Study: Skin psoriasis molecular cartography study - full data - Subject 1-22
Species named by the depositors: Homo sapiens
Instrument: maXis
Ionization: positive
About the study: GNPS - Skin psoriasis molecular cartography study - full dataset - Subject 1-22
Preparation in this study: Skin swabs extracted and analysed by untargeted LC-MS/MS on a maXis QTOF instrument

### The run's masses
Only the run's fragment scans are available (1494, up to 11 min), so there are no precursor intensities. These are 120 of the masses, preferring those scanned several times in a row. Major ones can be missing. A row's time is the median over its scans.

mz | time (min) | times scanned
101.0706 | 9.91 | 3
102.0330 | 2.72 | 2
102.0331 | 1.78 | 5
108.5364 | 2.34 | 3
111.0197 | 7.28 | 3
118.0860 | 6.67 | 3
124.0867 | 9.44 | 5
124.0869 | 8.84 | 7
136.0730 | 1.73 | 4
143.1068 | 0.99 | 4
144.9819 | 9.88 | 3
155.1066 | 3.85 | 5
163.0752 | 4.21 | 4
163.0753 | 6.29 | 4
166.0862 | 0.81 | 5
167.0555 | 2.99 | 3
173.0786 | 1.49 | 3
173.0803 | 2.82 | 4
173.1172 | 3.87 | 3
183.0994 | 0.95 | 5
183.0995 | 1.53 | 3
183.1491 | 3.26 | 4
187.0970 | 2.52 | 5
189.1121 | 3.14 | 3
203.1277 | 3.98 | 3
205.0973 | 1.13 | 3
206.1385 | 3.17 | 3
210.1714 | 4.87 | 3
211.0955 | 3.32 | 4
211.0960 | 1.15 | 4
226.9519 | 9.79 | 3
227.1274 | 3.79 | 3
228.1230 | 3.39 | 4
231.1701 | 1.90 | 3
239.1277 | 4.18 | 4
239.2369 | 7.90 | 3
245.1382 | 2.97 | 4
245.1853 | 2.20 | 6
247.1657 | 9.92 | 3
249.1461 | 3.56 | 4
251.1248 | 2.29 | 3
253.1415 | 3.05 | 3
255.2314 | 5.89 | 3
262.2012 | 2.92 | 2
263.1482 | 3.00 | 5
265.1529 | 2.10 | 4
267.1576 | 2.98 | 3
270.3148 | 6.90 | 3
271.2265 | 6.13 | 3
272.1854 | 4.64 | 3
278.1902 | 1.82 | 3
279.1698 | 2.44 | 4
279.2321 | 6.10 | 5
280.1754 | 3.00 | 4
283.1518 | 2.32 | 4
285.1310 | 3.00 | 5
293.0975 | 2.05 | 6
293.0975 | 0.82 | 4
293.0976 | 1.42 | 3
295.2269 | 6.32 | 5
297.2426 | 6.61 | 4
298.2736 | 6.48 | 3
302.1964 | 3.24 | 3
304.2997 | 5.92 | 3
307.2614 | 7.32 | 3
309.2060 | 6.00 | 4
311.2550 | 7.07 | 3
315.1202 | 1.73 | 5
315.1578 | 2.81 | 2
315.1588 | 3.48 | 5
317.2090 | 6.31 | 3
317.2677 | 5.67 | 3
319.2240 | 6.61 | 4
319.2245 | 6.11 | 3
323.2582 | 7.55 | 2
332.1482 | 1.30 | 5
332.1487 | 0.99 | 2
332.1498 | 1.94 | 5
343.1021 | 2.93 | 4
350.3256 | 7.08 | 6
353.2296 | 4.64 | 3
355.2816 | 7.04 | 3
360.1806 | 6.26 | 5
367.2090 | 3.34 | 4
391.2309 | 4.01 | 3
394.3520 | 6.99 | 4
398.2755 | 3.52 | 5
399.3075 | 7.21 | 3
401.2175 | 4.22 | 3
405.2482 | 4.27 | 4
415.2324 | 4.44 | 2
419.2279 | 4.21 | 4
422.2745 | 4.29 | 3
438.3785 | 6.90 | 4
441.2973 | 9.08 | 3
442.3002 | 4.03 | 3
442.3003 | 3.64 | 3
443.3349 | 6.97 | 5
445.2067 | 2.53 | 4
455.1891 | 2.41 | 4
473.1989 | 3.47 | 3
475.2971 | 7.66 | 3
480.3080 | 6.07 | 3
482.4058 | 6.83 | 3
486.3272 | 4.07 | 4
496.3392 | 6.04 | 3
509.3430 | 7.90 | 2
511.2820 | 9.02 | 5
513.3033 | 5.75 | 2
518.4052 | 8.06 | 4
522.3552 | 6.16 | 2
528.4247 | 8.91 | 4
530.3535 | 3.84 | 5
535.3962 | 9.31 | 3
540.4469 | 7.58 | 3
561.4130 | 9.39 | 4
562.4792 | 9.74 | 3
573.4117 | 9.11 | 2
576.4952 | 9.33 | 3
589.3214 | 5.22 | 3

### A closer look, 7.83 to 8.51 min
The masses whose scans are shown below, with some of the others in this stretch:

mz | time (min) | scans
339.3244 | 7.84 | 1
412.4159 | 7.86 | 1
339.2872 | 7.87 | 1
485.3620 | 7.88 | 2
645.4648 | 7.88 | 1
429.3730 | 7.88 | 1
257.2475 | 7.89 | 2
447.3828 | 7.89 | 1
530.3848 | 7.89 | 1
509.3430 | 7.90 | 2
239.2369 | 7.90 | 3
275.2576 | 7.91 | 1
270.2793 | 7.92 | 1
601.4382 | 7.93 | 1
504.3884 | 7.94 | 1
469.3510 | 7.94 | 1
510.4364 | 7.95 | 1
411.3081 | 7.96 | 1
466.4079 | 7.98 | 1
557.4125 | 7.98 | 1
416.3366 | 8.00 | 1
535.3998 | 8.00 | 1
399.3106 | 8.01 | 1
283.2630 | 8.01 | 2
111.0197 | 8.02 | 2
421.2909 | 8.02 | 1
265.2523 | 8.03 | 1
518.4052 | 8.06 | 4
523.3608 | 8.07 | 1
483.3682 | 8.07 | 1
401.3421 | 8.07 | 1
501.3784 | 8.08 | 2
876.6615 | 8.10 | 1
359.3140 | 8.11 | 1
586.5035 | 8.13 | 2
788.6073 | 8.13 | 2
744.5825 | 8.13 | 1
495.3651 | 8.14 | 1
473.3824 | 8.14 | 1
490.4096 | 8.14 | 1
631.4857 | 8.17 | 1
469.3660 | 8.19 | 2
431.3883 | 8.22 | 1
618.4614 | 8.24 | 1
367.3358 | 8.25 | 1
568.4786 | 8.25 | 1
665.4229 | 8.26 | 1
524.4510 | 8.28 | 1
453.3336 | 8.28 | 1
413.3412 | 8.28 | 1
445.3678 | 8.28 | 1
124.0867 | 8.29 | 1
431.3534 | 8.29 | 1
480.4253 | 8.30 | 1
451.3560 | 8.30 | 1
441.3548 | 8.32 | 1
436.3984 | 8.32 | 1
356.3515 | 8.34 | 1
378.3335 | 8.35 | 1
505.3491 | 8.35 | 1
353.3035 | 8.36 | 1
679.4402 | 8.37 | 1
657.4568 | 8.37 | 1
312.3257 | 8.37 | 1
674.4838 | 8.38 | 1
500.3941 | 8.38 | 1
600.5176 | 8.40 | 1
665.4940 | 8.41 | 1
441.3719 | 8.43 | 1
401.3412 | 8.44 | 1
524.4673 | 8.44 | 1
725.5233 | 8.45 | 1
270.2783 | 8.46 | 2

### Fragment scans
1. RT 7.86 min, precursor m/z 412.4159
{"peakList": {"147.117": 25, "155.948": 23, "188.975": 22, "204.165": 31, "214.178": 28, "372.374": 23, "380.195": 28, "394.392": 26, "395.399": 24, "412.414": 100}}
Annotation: Tentative composition C26H54NO2+. A better scan would help confirm this. Much of the strong signal is not assigned to this ion.

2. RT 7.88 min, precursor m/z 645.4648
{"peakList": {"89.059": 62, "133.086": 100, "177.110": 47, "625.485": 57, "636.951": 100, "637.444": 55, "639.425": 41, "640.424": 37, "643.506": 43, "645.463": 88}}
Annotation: Small ions: 89.059 C4H9O2+. Commonly read as 89.059 (polyethylene glycol unit), though other structures fit.

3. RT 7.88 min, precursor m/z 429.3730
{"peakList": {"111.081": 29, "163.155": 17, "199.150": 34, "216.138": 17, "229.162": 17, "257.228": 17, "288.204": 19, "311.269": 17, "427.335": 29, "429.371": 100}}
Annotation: Tentative composition C29H49O2+. Much of the strong signal is not assigned to this ion.

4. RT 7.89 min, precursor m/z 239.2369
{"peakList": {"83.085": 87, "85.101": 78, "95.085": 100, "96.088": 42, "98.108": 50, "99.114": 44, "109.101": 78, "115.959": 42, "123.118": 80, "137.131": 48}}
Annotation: Ion formula C16H31O+; adduct and structure open.

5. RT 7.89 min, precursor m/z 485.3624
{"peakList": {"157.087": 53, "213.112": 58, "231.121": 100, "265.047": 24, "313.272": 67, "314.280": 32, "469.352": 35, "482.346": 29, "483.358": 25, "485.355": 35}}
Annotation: Tentative composition C31H49O4+. Much of the strong signal is not assigned to this ion.

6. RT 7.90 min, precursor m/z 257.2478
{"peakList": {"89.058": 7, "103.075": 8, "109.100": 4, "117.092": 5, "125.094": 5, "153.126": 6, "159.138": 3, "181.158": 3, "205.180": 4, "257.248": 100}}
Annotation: Assigned ions: 117.092 C6H13O2+, 103.075 C5H11O2+. Ion formula C16H33O2+; adduct and structure open.

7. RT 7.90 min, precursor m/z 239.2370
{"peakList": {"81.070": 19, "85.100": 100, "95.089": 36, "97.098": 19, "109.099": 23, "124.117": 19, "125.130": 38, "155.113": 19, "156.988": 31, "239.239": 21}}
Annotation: Peaks explained: 85.100 C6H13+, 81.070 C6H9+. Ion C16H31O+, likely [M+H]+ of C16H30O; structure open. Much of the strong signal is not assigned to this ion.

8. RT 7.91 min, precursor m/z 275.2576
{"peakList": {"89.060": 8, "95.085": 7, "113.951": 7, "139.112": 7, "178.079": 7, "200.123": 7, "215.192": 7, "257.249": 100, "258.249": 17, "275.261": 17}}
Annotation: Tentative composition C16H35O3+.

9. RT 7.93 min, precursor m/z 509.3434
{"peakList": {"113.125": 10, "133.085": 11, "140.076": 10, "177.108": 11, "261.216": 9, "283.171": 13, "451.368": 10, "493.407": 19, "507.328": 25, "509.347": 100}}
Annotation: Tentative composition C27H50NaO7+. This ion alone may not settle the call.

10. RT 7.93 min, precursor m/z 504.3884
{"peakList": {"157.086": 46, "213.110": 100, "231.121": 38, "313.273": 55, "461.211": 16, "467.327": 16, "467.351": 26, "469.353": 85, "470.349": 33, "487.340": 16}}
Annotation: Mass differences fit H2O + NH3 to 469.353. Tentative composition C27H54NO7+.

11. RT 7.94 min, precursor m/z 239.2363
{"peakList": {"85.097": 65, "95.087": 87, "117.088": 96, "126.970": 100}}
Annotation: Tentative composition C16H31O+.

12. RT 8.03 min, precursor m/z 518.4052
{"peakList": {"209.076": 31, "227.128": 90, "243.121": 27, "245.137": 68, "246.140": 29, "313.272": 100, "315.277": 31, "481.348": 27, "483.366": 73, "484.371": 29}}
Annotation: Mass differences fit H2O + NH3 to 483.366. Fragments: 483.366 C28H51O6+, 313.272 C19H37O3+, 227.128 C12H19O4+. Tentative composition C28H56NO7+.

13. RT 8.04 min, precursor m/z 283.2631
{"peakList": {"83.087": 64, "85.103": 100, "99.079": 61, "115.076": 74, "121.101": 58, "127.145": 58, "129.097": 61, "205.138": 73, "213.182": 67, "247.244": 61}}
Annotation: Ion formula C18H35O2+; adduct and structure open. Much of the strong signal is not assigned to this ion.

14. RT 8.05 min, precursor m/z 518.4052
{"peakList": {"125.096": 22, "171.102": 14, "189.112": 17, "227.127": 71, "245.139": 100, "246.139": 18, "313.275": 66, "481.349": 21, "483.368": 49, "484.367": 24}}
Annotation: Mass differences fit H2O + NH3 to 483.368. Fragment formulas: 483.368 C28H51O6+, 313.275 C19H37O3+, 245.139 C12H21O5+, 227.127 C12H19O4+. Tentative composition C28H56NO7+.

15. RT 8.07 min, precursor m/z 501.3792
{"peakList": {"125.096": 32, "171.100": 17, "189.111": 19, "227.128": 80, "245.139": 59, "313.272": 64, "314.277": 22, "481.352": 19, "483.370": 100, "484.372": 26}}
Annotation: Mass differences fit H2O to 483.370. Peaks explained: 483.370 C28H51O6+, 313.272 C19H37O3+, 245.139 C12H21O5+, 227.128 C12H19O4+, 189.111 C9H17O4+, 125.096 C8H13O+. Tentative composition C28H53O7+.

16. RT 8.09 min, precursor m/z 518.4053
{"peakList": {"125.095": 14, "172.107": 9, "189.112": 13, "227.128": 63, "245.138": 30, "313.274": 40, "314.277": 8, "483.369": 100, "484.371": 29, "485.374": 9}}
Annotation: Mass differences fit H2O + NH3 to 483.369. Assigned ions: 483.369 C28H51O6+, 313.274 C19H37O3+, 227.128 C12H19O4+. Tentative composition C28H56NO7+.

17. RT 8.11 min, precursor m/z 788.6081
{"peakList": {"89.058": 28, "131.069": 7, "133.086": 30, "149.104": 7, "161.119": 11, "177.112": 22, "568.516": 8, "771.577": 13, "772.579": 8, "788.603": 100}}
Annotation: Mass differences fit NH3 to 771.577. Assigned product ions: 772.579 C39H82NO13+, 771.577 C40H83O13+, 177.112 C8H17O4+, 133.086 C6H13O3+, 131.069 C6H11O3+, 89.058 C4H9O2+. Tentative composition C40H86NO13+.

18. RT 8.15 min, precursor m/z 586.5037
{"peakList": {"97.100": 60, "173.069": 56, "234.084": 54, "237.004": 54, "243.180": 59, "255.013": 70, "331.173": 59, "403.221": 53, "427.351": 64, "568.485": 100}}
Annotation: Tentative composition C34H68NO6+. Much of the strong signal is not assigned to this ion.

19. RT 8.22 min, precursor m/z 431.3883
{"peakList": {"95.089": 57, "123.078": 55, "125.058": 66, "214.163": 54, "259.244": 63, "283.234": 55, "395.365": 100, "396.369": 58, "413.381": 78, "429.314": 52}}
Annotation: Mass differences fit 2 H2O to 395.365. Ion formula C29H51O2+; adduct and structure open. A better scan would help confirm this. Much of the strong signal is not assigned to this ion.

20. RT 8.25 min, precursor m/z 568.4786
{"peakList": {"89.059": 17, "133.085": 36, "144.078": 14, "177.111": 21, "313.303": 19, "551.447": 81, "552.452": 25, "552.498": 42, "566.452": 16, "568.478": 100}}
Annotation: Ion formula C30H66NO8+; adduct and structure open. A better scan would help confirm this.

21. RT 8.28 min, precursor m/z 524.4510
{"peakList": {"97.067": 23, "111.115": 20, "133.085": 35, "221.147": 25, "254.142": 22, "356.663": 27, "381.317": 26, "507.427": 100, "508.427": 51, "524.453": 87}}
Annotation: Mass differences fit NH3 to 507.427. Ion C28H62NO7+, likely [M+NH4]+ of C28H58O7; structure open.

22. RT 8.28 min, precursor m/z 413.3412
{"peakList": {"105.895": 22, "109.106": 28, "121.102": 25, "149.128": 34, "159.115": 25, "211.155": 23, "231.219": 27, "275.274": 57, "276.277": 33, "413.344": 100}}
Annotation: Tentative composition C28H45O2+. Much of the strong signal is not assigned to this ion.

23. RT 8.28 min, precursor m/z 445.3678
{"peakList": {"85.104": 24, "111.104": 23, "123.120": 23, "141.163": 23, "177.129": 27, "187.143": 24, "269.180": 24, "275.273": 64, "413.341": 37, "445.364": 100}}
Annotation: Mass differences fit CH4O to 413.341. Tentative composition C29H49O3+. Much of the strong signal is not assigned to this ion.

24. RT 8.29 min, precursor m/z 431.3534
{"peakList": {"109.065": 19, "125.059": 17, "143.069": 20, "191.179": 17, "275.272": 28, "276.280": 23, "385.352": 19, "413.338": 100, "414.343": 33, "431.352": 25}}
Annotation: Assigned ions: 413.338 C28H45O2+, 275.272 C20H35+, 143.069 C7H11O3+. Tentative composition C28H47O3+.

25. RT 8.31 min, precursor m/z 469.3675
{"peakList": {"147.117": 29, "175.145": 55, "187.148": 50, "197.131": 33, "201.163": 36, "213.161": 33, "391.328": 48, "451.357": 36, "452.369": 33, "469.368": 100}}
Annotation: Mass differences fit H2O to 451.357. Ion formula C31H49O3+; adduct and structure open. Much of the strong signal is not assigned to this ion.

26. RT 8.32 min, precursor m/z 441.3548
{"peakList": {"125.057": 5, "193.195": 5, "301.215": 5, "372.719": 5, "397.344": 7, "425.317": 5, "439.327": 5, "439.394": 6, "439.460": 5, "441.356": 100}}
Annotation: Tentative composition C24H50NaO5+. This ion alone may not settle the call.

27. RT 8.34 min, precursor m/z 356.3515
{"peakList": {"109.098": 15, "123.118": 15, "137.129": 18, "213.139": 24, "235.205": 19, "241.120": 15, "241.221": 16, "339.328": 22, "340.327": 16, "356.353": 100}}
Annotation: Tentative composition C22H46NO2+. Much of the strong signal is not assigned to this ion.

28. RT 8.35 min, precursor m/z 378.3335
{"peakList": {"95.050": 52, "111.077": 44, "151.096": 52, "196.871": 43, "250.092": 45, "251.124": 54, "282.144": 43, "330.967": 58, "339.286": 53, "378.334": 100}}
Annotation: Tentative composition C22H45NNaO2+. This ion alone may not settle the call. Much of the strong signal is not assigned to this ion.

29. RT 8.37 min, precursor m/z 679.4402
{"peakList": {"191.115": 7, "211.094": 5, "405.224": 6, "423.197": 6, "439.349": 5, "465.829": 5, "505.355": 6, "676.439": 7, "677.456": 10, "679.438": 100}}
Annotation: Tentative composition C36H64NaO10+. This ion alone may not settle the call.

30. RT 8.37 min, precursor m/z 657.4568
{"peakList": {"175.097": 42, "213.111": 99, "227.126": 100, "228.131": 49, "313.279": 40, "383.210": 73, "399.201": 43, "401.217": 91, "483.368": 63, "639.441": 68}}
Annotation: Unassigned.

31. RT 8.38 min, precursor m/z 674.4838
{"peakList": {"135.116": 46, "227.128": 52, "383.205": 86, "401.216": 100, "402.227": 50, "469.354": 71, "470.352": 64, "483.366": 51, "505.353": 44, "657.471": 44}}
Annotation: Ion formula C36H68NO10+; adduct and structure open. A better scan would help confirm this.

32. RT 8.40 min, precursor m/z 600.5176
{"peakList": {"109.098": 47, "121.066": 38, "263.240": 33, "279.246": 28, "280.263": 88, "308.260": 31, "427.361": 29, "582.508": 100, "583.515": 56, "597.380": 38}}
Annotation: Mass differences fit H2O to 582.508.

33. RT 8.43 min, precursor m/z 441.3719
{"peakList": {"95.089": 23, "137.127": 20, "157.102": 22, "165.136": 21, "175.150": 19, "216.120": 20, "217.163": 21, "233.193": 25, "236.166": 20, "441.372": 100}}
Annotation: Tentative composition C30H49O2+. Much of the strong signal is not assigned to this ion.

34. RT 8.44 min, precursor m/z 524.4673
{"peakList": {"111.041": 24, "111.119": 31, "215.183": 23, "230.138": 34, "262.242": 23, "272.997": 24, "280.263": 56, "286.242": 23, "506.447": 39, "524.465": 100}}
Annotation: Assigned ions: 280.263 C18H34NO+, 230.138 C11H20NO4+. Tentative composition C32H62NO4+. Much of the strong signal is not assigned to this ion.

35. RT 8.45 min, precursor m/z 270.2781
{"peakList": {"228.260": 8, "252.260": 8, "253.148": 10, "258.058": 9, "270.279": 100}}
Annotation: Tentative composition C17H36NO+. A better scan would help confirm this.

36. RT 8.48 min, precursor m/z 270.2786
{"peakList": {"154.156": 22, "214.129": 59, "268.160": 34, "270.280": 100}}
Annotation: Tentative composition C17H36NO+.

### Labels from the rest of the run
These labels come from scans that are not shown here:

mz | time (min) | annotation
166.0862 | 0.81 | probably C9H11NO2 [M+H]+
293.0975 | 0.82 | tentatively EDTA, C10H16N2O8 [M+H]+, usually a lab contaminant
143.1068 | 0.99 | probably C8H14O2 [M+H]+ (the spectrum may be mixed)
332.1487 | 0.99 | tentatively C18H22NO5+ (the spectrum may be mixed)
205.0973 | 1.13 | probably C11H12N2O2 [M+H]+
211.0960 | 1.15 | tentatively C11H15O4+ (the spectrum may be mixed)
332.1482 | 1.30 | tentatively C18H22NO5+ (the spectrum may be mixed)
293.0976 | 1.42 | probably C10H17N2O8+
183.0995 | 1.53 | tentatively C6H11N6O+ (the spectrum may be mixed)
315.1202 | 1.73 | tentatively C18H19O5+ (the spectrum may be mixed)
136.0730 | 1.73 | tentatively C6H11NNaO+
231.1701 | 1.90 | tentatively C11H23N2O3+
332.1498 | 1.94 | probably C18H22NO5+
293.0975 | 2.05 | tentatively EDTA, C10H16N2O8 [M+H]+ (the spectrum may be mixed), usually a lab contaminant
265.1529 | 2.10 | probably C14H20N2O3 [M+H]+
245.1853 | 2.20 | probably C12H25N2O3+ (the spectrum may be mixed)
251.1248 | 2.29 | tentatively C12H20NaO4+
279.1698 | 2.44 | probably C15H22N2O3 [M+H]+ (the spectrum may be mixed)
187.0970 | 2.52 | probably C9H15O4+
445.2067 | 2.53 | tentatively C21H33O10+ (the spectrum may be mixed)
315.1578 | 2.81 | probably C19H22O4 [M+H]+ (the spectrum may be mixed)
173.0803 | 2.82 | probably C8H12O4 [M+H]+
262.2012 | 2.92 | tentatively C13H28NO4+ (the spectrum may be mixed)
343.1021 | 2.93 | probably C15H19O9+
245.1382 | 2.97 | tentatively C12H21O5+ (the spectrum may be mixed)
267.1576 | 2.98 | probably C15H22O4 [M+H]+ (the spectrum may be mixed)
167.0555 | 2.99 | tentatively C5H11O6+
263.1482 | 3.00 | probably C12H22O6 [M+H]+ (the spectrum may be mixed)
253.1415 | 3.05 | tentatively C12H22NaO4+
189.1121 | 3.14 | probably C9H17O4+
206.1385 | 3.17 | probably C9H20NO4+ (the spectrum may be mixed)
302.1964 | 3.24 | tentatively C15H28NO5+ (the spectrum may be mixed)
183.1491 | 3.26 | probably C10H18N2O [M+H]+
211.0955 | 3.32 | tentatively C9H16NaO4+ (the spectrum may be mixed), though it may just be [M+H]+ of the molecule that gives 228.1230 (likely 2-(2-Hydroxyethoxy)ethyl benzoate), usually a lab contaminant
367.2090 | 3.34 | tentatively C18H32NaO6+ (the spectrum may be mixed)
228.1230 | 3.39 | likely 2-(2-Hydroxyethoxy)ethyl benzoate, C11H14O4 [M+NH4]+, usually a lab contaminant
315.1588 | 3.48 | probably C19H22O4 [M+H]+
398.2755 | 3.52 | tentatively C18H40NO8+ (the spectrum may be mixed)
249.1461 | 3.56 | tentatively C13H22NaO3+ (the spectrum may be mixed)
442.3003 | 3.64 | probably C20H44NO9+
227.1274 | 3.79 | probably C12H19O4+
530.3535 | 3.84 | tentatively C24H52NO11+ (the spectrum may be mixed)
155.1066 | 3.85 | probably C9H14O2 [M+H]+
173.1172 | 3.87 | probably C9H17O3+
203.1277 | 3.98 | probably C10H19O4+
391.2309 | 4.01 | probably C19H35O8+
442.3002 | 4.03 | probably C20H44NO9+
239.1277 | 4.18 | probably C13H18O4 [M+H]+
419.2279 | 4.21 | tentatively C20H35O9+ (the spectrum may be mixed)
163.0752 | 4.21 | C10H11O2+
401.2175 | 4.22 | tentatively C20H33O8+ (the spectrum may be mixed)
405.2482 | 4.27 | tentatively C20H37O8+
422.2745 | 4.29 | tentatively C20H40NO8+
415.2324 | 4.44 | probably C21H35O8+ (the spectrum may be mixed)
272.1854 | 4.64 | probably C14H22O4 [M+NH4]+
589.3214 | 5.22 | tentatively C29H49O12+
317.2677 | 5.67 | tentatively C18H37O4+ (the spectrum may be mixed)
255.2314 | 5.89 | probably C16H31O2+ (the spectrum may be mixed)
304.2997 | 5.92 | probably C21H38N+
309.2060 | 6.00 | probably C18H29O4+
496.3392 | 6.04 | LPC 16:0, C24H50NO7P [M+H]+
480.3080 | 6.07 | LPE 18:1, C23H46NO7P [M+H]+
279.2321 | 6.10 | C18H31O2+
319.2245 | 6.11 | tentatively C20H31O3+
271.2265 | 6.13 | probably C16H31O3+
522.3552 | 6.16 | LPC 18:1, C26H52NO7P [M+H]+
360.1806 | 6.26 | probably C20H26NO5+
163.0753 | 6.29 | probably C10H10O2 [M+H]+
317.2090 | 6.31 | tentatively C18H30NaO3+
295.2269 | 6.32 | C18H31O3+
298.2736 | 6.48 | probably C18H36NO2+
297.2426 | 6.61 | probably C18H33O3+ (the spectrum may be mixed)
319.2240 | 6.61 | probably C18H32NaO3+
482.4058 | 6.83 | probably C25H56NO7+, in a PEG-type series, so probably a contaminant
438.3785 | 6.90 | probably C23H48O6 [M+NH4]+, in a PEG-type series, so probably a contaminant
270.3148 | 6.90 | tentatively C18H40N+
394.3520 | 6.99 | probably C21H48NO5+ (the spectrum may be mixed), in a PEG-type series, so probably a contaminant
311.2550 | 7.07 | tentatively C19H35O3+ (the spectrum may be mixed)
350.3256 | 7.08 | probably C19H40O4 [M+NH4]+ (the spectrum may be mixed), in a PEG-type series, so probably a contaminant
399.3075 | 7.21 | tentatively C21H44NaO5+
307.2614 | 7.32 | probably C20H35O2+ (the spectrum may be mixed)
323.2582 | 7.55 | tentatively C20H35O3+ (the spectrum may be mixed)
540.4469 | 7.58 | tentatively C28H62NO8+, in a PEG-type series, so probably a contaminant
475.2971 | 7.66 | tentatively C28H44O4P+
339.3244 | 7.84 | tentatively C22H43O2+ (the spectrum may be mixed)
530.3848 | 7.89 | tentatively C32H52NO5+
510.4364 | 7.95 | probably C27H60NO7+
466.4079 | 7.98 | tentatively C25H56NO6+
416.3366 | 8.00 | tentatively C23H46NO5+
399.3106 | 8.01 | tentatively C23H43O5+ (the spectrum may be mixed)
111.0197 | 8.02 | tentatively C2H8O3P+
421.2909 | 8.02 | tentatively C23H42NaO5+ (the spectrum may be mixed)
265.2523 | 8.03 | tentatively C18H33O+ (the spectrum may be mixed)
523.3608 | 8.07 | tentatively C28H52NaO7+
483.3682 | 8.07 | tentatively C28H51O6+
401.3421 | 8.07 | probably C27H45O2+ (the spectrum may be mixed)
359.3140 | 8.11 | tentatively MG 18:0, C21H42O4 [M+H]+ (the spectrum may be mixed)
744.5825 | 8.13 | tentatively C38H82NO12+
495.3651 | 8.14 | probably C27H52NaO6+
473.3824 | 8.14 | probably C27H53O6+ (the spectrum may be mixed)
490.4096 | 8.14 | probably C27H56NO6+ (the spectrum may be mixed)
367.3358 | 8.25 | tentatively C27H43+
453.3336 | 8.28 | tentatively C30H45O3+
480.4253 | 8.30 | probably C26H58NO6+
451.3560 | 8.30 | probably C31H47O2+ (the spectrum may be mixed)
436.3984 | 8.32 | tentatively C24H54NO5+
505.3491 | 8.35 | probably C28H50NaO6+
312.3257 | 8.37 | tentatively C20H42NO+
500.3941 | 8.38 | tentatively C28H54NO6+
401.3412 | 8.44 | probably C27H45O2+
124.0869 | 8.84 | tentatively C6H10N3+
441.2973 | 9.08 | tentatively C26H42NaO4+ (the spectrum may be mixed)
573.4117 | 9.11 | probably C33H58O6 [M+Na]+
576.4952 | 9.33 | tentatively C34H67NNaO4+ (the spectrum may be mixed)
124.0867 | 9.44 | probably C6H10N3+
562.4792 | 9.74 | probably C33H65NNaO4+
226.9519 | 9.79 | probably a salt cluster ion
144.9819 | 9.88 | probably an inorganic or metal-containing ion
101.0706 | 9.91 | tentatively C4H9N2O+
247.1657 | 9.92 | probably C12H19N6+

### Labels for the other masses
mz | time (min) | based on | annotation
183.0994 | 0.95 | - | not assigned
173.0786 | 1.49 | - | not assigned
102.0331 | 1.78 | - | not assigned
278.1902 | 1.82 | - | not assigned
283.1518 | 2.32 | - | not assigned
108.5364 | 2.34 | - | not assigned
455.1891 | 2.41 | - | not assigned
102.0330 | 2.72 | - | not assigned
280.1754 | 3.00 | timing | probably [M+NH4]+ of the molecule that gives 263.1482 (C12H22O6)
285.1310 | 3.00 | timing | probably [M+Na]+ of the molecule that gives 263.1482 (C12H22O6)
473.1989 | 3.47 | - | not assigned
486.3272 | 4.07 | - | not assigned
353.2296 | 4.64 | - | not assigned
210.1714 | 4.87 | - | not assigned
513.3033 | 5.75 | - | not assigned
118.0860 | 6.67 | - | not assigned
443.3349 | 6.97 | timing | probably [M+Na]+ of the molecule that gives 438.3785 (C23H48O6), in a PEG-type series, so probably a contaminant
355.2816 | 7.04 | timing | probably [M+Na]+ of the molecule that gives 350.3256 (C19H40O4), in a PEG-type series, so probably a contaminant
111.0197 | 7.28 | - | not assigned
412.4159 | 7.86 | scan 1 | tentatively C26H54NO2+ (the spectrum may be mixed)
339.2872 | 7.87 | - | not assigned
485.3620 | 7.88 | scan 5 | tentatively C31H49O4+ (the spectrum may be mixed)
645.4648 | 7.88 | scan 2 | not assigned
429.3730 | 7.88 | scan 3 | tentatively C29H49O2+ (the spectrum may be mixed)
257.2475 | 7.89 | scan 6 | probably C16H33O2+
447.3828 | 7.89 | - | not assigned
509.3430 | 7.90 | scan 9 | tentatively C27H50NaO7+
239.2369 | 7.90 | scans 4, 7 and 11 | probably C16H30O [M+H]+ (the spectrum may be mixed)
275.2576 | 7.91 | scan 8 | tentatively C16H35O3+
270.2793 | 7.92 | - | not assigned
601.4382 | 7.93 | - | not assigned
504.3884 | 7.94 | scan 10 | tentatively C27H54NO7+
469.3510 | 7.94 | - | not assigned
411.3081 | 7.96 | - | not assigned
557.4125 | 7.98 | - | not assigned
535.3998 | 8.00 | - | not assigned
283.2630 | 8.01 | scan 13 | probably C18H35O2+ (the spectrum may be mixed)
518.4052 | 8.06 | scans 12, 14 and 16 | tentatively C28H56NO7+
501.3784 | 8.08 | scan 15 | tentatively C28H53O7+
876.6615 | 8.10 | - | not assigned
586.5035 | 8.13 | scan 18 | tentatively C34H68NO6+ (the spectrum may be mixed)
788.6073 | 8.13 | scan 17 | tentatively C40H86NO13+
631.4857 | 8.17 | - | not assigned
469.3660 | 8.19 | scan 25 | probably C31H49O3+ (the spectrum may be mixed)
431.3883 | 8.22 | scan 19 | probably C29H51O2+ (the spectrum may be mixed)
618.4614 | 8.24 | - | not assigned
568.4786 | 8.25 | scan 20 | probably C30H66NO8+
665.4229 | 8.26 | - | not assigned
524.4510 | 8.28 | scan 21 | probably C28H58O7 [M+NH4]+
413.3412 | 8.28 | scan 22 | tentatively C28H45O2+ (the spectrum may be mixed)
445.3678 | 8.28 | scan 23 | tentatively C29H49O3+ (the spectrum may be mixed)
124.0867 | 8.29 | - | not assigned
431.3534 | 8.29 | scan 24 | tentatively C28H47O3+
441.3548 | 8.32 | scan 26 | tentatively C24H50NaO5+
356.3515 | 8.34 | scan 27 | tentatively C22H46NO2+ (the spectrum may be mixed)
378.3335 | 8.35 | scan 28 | tentatively C22H45NNaO2+ (the spectrum may be mixed)
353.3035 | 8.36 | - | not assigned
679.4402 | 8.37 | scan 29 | tentatively C36H64NaO10+
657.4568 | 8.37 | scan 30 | not assigned
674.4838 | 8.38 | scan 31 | probably C36H68NO10+
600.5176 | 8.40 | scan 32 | not assigned
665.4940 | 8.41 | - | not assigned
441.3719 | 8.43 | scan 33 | tentatively C30H49O2+ (the spectrum may be mixed)
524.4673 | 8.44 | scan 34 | tentatively C32H62NO4+ (the spectrum may be mixed)
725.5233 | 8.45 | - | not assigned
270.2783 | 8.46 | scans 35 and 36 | tentatively C17H36NO+
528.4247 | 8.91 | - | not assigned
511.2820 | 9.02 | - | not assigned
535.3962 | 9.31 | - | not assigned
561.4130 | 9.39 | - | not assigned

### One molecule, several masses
- At 3.00 min, 3 masses probably come from one molecule, C12H22O6: 263.1482 [M+H]+, 285.1310 [M+Na]+ and 280.1754 [M+NH4]+.
- At 6.90 min, 2 masses probably come from one molecule, C23H48O6, in a PEG-type series, so probably a contaminant: 438.3785 [M+NH4]+ and 443.3349 [M+Na]+.
- At 7.08 min, 2 masses probably come from one molecule, C19H40O4, in a PEG-type series, so probably a contaminant: 350.3256 [M+NH4]+ and 355.2816 [M+Na]+.